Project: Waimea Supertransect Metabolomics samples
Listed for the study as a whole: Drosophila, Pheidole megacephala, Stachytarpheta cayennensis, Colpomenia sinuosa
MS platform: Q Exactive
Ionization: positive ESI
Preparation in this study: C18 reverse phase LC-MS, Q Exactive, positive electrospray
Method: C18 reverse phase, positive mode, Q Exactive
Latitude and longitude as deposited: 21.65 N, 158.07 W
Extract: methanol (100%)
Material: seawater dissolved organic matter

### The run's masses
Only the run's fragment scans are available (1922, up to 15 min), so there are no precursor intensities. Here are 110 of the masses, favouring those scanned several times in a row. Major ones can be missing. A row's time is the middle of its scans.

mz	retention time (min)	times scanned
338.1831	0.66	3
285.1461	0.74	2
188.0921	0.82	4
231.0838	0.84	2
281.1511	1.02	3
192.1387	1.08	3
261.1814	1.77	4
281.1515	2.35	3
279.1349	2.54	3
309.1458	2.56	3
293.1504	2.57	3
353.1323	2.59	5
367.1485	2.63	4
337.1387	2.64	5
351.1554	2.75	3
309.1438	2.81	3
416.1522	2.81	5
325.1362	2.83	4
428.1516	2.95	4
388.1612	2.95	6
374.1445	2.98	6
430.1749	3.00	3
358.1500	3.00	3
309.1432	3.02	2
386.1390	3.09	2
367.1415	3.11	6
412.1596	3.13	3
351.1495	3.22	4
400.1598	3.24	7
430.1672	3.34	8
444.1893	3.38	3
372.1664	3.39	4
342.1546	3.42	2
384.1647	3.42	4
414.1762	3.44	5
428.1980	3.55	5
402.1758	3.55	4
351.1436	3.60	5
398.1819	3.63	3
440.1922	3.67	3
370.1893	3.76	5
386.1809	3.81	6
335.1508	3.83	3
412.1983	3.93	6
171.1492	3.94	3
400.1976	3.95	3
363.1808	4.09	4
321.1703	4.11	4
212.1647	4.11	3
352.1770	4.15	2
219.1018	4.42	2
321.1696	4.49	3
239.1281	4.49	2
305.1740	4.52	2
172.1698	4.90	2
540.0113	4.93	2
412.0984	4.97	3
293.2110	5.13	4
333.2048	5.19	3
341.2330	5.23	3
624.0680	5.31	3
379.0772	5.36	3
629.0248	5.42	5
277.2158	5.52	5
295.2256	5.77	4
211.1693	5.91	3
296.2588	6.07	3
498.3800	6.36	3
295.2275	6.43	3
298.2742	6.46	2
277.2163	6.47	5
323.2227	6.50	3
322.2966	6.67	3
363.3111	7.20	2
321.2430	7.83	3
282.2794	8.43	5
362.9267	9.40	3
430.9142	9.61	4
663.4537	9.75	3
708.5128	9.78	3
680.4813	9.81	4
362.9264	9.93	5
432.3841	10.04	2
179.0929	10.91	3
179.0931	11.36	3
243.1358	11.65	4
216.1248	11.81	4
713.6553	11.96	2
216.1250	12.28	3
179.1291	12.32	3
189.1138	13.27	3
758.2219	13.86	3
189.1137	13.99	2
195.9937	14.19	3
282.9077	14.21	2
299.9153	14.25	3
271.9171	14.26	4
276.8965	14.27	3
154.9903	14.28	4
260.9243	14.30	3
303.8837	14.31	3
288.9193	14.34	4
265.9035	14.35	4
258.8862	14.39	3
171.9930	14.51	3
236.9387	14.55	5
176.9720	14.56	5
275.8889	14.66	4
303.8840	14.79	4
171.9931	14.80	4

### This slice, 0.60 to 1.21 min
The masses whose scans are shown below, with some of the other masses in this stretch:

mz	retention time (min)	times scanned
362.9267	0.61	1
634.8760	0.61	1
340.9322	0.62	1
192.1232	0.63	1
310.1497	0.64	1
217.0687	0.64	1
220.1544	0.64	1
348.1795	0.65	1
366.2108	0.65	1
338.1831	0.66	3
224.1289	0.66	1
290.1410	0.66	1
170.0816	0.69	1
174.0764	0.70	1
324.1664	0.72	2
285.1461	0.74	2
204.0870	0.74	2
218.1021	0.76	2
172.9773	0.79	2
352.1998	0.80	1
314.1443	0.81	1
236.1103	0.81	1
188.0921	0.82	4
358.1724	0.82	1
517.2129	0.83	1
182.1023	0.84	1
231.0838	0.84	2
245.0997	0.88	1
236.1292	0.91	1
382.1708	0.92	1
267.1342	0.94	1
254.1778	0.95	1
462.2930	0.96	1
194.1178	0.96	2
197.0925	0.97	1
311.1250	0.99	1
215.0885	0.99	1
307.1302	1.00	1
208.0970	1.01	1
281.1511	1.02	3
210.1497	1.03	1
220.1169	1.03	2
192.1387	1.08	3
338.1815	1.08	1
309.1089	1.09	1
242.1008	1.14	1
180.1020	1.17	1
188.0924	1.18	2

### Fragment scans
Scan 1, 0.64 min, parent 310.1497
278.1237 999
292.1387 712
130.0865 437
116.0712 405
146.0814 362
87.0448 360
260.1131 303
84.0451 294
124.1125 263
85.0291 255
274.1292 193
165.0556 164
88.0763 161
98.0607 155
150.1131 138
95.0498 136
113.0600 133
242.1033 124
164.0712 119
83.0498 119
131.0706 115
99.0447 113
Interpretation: Likely formula C12H23NO8 ([M+H]+, ion C12H24NO8+).
Assigned peaks:
  83.0498 = C5H7O+
  84.0451 = C4H6NO+
  85.0291 = C4H5O2+
  87.0448 = C4H7O2+
  88.0763 = C4H10NO+
  95.0498 = C6H7O+
  98.0607 = C5H8NO+
  99.0447 = C5H7O2+
  113.0600 = C6H9O2+
  116.0712 = C5H10NO2+
  124.1125 = C8H14N+
  130.0865 = C6H12NO2+
  131.0706 = C6H11O3+
  146.0814 = C6H12NO3+
  150.1131 = C6H16NO3+
  164.0712 = C9H10NO2+
  165.0556 = C9H9O3+
  242.1033 = C11H16NO5+
  260.1131 = C11H18NO6+
  274.1292 = C12H20NO6+
  278.1237 = C11H20NO7+

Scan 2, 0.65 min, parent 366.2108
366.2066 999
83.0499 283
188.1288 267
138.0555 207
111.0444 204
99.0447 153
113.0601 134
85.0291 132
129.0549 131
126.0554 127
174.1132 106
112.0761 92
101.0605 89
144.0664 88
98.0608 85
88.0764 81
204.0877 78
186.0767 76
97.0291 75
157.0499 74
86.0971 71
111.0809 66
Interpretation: Low-mass fragments fit 174.1132 C8H16NO3+, 144.0664 C6H10NO3+, 138.0555 C7H8NO2+, 126.0554 C6H8NO2+, 113.0601 C6H9O2+, 112.0761 C6H10NO+, 111.0809 C7H11O+, 111.0444 C6H7O2+, 101.0605 C5H9O2+, 99.0447 C5H7O2+, 98.0608 C5H8NO+, 97.0291 C5H5O2+, 88.0764 C4H10NO+, 86.0971 C5H12N+, 85.0291 C4H5O2+, 83.0499 C5H7O+. Formula candidates: C20H32NO3S+ 0.40. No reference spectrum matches.

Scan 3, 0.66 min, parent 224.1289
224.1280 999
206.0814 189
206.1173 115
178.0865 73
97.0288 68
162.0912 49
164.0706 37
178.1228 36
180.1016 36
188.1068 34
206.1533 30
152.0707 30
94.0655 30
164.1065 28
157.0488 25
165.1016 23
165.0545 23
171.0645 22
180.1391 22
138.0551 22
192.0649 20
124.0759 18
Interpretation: Best ion formula, uncertain: C12H18NO3+.

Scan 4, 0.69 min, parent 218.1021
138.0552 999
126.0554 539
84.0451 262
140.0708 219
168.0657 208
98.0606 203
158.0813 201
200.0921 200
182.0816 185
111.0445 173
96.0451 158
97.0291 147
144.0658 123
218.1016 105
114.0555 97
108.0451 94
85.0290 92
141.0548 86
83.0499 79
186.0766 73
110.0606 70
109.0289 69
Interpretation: Ion formula C9H16NO5+; adduct and structure open.
Assigned peaks:
  83.0499 = C5H7O+
  84.0451 = C4H6NO+
  85.0290 = C4H5O2+
  96.0451 = C5H6NO+
  97.0291 = C5H5O2+
  98.0606 = C5H8NO+
  108.0451 = C6H6NO+
  109.0289 = C6H5O2+
  110.0606 = C6H8NO+
  111.0445 = C6H7O2+
  114.0555 = C5H8NO2+
  126.0554 = C6H8NO2+
  138.0552 = C7H8NO2+
  140.0708 = C7H10NO2+
  141.0548 = C7H9O3+
  144.0658 = C6H10NO3+
  158.0813 = C7H12NO3+
  168.0657 = C8H10NO3+
  182.0816 = C9H12NO3+
  186.0766 = C8H12NO4+
  200.0921 = C9H14NO4+
  218.1016 = C9H16NO5+ (precursor)

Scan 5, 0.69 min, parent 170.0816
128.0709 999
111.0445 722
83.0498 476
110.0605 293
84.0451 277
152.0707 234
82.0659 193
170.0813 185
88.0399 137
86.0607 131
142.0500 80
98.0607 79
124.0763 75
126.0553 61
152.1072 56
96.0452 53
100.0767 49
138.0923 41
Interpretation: Ion formula C8H12NO3+; adduct and structure open.
Assigned peaks:
  82.0659 = C5H8N+
  83.0498 = C5H7O+
  84.0451 = C4H6NO+
  86.0607 = C4H8NO+
  88.0399 = C3H6NO2+
  96.0452 = C5H6NO+
  98.0607 = C5H8NO+
  100.0767 = C5H10NO+
  110.0605 = C6H8NO+
  111.0445 = C6H7O2+
  124.0763 = C7H10NO+
  126.0553 = C6H8NO2+
  128.0709 = C6H10NO2+
  142.0500 = C6H8NO3+
  152.0707 = C8H10NO2+
  170.0813 = C8H12NO3+ (precursor)

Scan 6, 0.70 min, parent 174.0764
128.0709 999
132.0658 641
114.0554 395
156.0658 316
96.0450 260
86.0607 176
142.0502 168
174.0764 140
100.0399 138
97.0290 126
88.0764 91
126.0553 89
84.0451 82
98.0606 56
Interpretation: Likely formula C7H11NO4 ([M+H]+, ion C7H12NO4+). Class: Carboxylic acids and derivatives.
Assigned peaks:
  84.0451 = C4H6NO+
  86.0607 = C4H8NO+
  88.0764 = C4H10NO+
  96.0450 = C5H6NO+
  97.0290 = C5H5O2+
  98.0606 = C5H8NO+
  100.0399 = C4H6NO2+
  114.0554 = C5H8NO2+
  126.0553 = C6H8NO2+
  128.0709 = C6H10NO2+
  132.0658 = C5H10NO3+
  142.0502 = C6H8NO3+
  156.0658 = C7H10NO3+
  174.0764 = C7H12NO4+ (precursor)

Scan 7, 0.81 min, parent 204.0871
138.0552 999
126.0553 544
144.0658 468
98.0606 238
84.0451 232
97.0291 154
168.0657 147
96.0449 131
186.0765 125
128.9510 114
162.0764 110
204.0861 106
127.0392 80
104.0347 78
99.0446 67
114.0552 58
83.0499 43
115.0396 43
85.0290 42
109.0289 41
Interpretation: Ion formula C8H14NO5+; adduct and structure open.
Assigned peaks:
  83.0499 = C5H7O+
  84.0451 = C4H6NO+
  85.0290 = C4H5O2+
  96.0449 = C5H6NO+
  97.0291 = C5H5O2+
  98.0606 = C5H8NO+
  99.0446 = C5H7O2+
  104.0347 = C3H6NO3+
  109.0289 = C6H5O2+
  114.0552 = C5H8NO2+
  115.0396 = C5H7O3+
  126.0553 = C6H8NO2+
  127.0392 = C6H7O3+
  138.0552 = C7H8NO2+
  144.0658 = C6H10NO3+
  162.0764 = C6H12NO4+
  168.0657 = C8H10NO3+
  186.0765 = C8H12NO4+
  204.0861 = C8H14NO5+ (precursor)

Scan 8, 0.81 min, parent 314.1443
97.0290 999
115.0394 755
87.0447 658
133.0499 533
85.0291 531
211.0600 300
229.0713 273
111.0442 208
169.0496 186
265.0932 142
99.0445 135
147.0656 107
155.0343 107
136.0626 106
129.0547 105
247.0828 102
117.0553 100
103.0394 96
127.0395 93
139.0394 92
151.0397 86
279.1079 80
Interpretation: Likely formula C11H20O9 ([M+NH4]+, ion C11H24NO9+). Class: Organooxygen compounds.
Assigned peaks:
  85.0291 = C4H5O2+
  87.0447 = C4H7O2+
  97.0290 = C5H5O2+
  99.0445 = C5H7O2+
  103.0394 = C4H7O3+
  111.0442 = C6H7O2+
  115.0394 = C5H7O3+
  117.0553 = C5H9O3+
  127.0395 = C6H7O3+
  129.0547 = C6H9O3+
  133.0499 = C5H9O4+
  139.0394 = C7H7O3+
  147.0656 = C6H11O4+
  151.0397 = C8H7O3+
  155.0343 = C7H7O4+
  169.0496 = C8H9O4+
  229.0713 = C10H13O6+
  247.0828 = C10H15O7+
  265.0932 = C10H17O8+
  279.1079 = C11H19O8+

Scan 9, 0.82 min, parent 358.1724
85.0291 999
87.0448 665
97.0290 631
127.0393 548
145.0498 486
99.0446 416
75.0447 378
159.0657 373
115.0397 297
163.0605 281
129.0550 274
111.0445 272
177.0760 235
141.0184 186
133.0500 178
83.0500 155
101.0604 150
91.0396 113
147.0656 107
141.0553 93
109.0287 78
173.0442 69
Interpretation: Likely formula C13H24O10 ([M+NH4]+, ion C13H28NO10+). Class: Organooxygen compounds.
Assigned peaks:
  75.0447 = C3H7O2+
  83.0500 = C5H7O+
  85.0291 = C4H5O2+
  87.0448 = C4H7O2+
  91.0396 = C3H7O3+
  97.0290 = C5H5O2+
  99.0446 = C5H7O2+
  101.0604 = C5H9O2+
  109.0287 = C6H5O2+
  111.0445 = C6H7O2+
  115.0397 = C5H7O3+
  127.0393 = C6H7O3+
  129.0550 = C6H9O3+
  133.0500 = C5H9O4+
  141.0184 = C6H5O4+
  141.0553 = C7H9O3+
  145.0498 = C6H9O4+
  147.0656 = C6H11O4+
  159.0657 = C7H11O4+
  163.0605 = C6H11O5+
  177.0760 = C7H13O5+

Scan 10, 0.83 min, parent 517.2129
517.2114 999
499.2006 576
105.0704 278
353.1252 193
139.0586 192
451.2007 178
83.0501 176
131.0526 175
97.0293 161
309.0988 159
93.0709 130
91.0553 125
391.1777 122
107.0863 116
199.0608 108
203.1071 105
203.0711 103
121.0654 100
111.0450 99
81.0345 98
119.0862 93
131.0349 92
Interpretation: Low-mass fragments fit 121.0654 C8H9O+, 119.0862 C9H11+, 111.0450 C6H7O2+, 107.0863 C8H11+, 105.0704 C8H9+, 97.0293 C5H5O2+, 93.0709 C7H9+, 91.0553 C7H7+, 83.0501 C5H7O+, 81.0345 C5H5O+. Formula: undetermined. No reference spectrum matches.

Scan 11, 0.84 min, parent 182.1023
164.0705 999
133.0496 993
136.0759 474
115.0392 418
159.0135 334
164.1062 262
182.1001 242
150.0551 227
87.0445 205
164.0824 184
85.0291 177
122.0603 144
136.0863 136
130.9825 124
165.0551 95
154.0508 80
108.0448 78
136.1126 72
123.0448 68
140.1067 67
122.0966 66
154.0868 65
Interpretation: Likely formula C6H12O5 ([M+NH4]+, ion C6H16NO5+).

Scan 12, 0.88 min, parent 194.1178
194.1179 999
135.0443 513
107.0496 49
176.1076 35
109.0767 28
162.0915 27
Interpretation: Ion formula C11H16NO2+; adduct and structure open.
Assigned peaks:
  107.0496 = C7H7O+
  135.0443 = C8H7O2+
  162.0915 = C10H12NO+
  176.1076 = C11H14NO+
  194.1179 = C11H16NO2+ (precursor)

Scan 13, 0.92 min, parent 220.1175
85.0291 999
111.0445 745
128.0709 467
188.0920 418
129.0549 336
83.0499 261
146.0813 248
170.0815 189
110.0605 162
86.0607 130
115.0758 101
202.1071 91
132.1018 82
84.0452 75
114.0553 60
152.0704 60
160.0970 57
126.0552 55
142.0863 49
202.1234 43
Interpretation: Likely formula C9H17NO5 ([M+H]+, ion C9H18NO5+). Class: Organooxygen compounds.
Assigned peaks:
  83.0499 = C5H7O+
  84.0452 = C4H6NO+
  85.0291 = C4H5O2+
  86.0607 = C4H8NO+
  110.0605 = C6H8NO+
  111.0445 = C6H7O2+
  114.0553 = C5H8NO2+
  115.0758 = C6H11O2+
  126.0552 = C6H8NO2+
  128.0709 = C6H10NO2+
  129.0549 = C6H9O3+
  132.1018 = C6H14NO2+
  142.0863 = C7H12NO2+
  146.0813 = C6H12NO3+
  152.0704 = C8H10NO2+
  160.0970 = C7H14NO3+
  170.0815 = C8H12NO3+
  188.0920 = C8H14NO4+

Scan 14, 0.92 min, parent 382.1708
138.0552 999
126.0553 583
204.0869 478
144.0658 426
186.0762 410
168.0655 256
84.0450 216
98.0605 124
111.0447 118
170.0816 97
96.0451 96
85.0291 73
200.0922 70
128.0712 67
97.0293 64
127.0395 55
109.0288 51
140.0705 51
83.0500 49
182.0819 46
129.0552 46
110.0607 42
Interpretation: Likely formula C15H27NO10 ([M+H]+, ion C15H28NO10+). Class: Organooxygen compounds.
Assigned peaks:
  83.0500 = C5H7O+
  84.0450 = C4H6NO+
  85.0291 = C4H5O2+
  96.0451 = C5H6NO+
  97.0293 = C5H5O2+
  98.0605 = C5H8NO+
  109.0288 = C6H5O2+
  110.0607 = C6H8NO+
  111.0447 = C6H7O2+
  126.0553 = C6H8NO2+
  127.0395 = C6H7O3+
  128.0712 = C6H10NO2+
  129.0552 = C6H9O3+
  138.0552 = C7H8NO2+
  140.0705 = C7H10NO2+
  144.0658 = C6H10NO3+
  168.0655 = C8H10NO3+
  170.0816 = C8H12NO3+
  182.0819 = C9H12NO3+
  186.0762 = C8H12NO4+
  200.0922 = C9H14NO4+
  204.0869 = C8H14NO5+

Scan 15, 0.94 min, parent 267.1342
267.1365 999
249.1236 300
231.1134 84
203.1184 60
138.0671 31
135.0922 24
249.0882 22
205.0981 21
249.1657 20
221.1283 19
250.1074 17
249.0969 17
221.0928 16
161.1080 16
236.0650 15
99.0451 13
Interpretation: Likely formula C13H18N2O4 ([M+H]+, ion C13H19N2O4+).
Assigned peaks:
  99.0451 = C5H7O2+
  135.0922 = C8H11N2+
  161.1080 = C10H13N2+
  203.1184 = C12H15N2O+
  205.0981 = C11H13N2O2+
  221.0928 = C11H13N2O3+
  231.1134 = C13H15N2O2+
  249.1236 = C13H17N2O3+
  267.1365 = C13H19N2O4+ (precursor)
Possible structures for C13H18N2O4 [M+H]+ (probability):
  O=C(O)CCCC(NCCc1cccnc1)C(=O)O (in silico), p=0.19
  other, p=0.81

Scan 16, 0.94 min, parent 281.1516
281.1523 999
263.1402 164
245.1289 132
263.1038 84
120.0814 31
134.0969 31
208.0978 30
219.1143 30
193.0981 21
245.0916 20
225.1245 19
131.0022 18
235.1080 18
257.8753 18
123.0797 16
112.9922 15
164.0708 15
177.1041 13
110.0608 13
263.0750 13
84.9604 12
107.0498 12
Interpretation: Low-mass fragments fit 134.0969 C9H12N+, 120.0814 C8H10N+, 110.0608 C6H8NO+, 107.0498 C7H7O+. Formula: undetermined. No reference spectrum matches.

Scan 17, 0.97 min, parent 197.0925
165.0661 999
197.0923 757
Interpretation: Ion formula C9H13N2O3+; adduct and structure open.
Assigned peaks:
  165.0661 = C8H9N2O2+
  197.0923 = C9H13N2O3+ (precursor)

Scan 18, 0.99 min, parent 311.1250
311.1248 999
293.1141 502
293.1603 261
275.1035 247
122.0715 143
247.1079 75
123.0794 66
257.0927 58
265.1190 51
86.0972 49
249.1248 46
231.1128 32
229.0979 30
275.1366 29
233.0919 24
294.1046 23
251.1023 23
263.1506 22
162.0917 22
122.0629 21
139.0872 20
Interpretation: Ion formula C14H19N2O6+; adduct and structure open.
Assigned peaks:
  86.0972 = C5H12N+
  139.0872 = C7H11N2O+
  162.0917 = C10H12NO+
  229.0979 = C13H13N2O2+
  247.1079 = C13H15N2O3+
  249.1248 = C13H17N2O3+
  257.0927 = C14H13N2O3+
  265.1190 = C13H17N2O4+
  275.1035 = C14H15N2O4+
  293.1141 = C14H17N2O5+
  311.1248 = C14H19N2O6+ (precursor)

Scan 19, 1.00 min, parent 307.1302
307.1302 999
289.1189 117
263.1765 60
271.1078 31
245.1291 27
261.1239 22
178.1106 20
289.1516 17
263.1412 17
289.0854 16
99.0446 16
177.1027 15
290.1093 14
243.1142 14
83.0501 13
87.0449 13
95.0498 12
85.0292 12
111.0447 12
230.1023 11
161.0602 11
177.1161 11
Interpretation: Ion formula C15H19N2O5+; adduct and structure open.
Assigned peaks:
  83.0501 = C5H7O+
  85.0292 = C4H5O2+
  87.0449 = C4H7O2+
  95.0498 = C6H7O+
  99.0446 = C5H7O2+
  111.0447 = C6H7O2+
  161.0602 = C10H9O2+
  177.1027 = C10H13N2O+
  178.1106 = C10H14N2O+•
  230.1023 = C10H16NO5+
  243.1142 = C14H15N2O2+
  245.1291 = C14H17N2O2+
  261.1239 = C14H17N2O3+
  263.1412 = C14H19N2O3+
  271.1078 = C15H15N2O3+
  289.1189 = C15H17N2O4+
  307.1302 = C15H19N2O5+ (precursor)

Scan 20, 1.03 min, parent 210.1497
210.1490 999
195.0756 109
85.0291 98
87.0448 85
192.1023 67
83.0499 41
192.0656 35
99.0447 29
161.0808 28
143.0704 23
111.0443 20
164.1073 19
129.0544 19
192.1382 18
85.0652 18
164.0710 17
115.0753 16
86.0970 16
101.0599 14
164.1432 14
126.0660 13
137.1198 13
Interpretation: Ion formula C12H20NO2+; adduct and structure open.
Assigned peaks:
  83.0499 = C5H7O+
  85.0291 = C4H5O2+
  85.0652 = C5H9O+
  86.0970 = C5H12N+
  87.0448 = C4H7O2+
  99.0447 = C5H7O2+
  101.0599 = C5H9O2+
  111.0443 = C6H7O2+
  115.0753 = C6H11O2+
  164.1073 = C10H14NO+
  164.1432 = C11H18N+
  192.1382 = C12H18NO+
  210.1490 = C12H20NO2+ (precursor)

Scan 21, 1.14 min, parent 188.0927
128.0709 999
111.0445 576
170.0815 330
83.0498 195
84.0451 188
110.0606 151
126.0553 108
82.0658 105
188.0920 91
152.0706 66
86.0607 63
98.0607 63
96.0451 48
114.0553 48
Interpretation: Ion formula C8H14NO4+; adduct and structure open. Class: Organooxygen compounds.
Assigned peaks:
  82.0658 = C5H8N+
  83.0498 = C5H7O+
  84.0451 = C4H6NO+
  86.0607 = C4H8NO+
  96.0451 = C5H6NO+
  98.0607 = C5H8NO+
  110.0606 = C6H8NO+
  111.0445 = C6H7O2+
  114.0553 = C5H8NO2+
  126.0553 = C6H8NO2+
  128.0709 = C6H10NO2+
  152.0706 = C8H10NO2+
  170.0815 = C8H12NO3+
  188.0920 = C8H14NO4+ (precursor)

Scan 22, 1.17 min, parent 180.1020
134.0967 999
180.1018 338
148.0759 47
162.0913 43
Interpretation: Likely formula C10H13NO2 ([M+H]+, ion C10H14NO2+).
Assigned peaks:
  134.0967 = C9H12N+
  148.0759 = C9H10NO+
  162.0913 = C10H12NO+
  180.1018 = C10H14NO2+ (precursor)
Possible structures for C10H13NO2 [M+H]+ (probability):
  N-Methylphenylalanine, CNC(Cc1ccccc1)C(=O)O, p=0.06
  fusaric acid, CCCCc1ccc(C(=O)O)nc1, p=0.04
  other, p=0.90

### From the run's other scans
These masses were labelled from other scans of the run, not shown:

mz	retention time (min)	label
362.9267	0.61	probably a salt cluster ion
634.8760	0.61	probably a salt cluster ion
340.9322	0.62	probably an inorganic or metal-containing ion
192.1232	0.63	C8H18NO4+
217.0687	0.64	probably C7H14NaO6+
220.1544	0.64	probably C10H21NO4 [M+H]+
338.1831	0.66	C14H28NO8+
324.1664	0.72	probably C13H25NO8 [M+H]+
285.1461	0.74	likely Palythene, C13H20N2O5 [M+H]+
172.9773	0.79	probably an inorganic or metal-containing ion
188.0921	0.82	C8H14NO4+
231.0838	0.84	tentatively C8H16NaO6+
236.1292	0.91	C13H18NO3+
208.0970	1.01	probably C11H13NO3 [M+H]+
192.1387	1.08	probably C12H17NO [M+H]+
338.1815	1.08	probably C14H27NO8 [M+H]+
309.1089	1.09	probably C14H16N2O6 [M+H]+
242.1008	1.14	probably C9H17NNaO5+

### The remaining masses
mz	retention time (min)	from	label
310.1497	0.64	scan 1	probably C12H23NO8 [M+H]+
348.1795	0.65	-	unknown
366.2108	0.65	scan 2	unknown
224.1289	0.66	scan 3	tentatively C12H18NO3+
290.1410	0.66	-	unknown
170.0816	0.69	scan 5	C8H12NO3+
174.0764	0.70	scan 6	probably C7H11NO4 [M+H]+
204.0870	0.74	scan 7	C8H14NO5+
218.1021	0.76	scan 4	C9H16NO5+
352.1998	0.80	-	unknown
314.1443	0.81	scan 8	probably C11H20O9 [M+NH4]+
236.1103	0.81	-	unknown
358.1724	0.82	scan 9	probably C13H24O10 [M+NH4]+
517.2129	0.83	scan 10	unknown
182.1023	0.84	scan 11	probably C6H12O5 [M+NH4]+
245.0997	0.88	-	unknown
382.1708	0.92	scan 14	probably C15H27NO10 [M+H]+
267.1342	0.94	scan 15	probably C13H18N2O4 [M+H]+
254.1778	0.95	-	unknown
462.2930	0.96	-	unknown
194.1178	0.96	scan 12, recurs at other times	C11H16NO2+ (perhaps background, or a peak's tail)
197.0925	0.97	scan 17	C9H13N2O3+
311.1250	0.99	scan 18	C14H19N2O6+
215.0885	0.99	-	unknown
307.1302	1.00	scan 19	C15H19N2O5+
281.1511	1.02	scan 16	unknown
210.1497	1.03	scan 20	C12H20NO2+
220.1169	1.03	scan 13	probably C9H17NO5 [M+H]+
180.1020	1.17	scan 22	probably C10H13NO2 [M+H]+
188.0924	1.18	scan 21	C8H14NO4+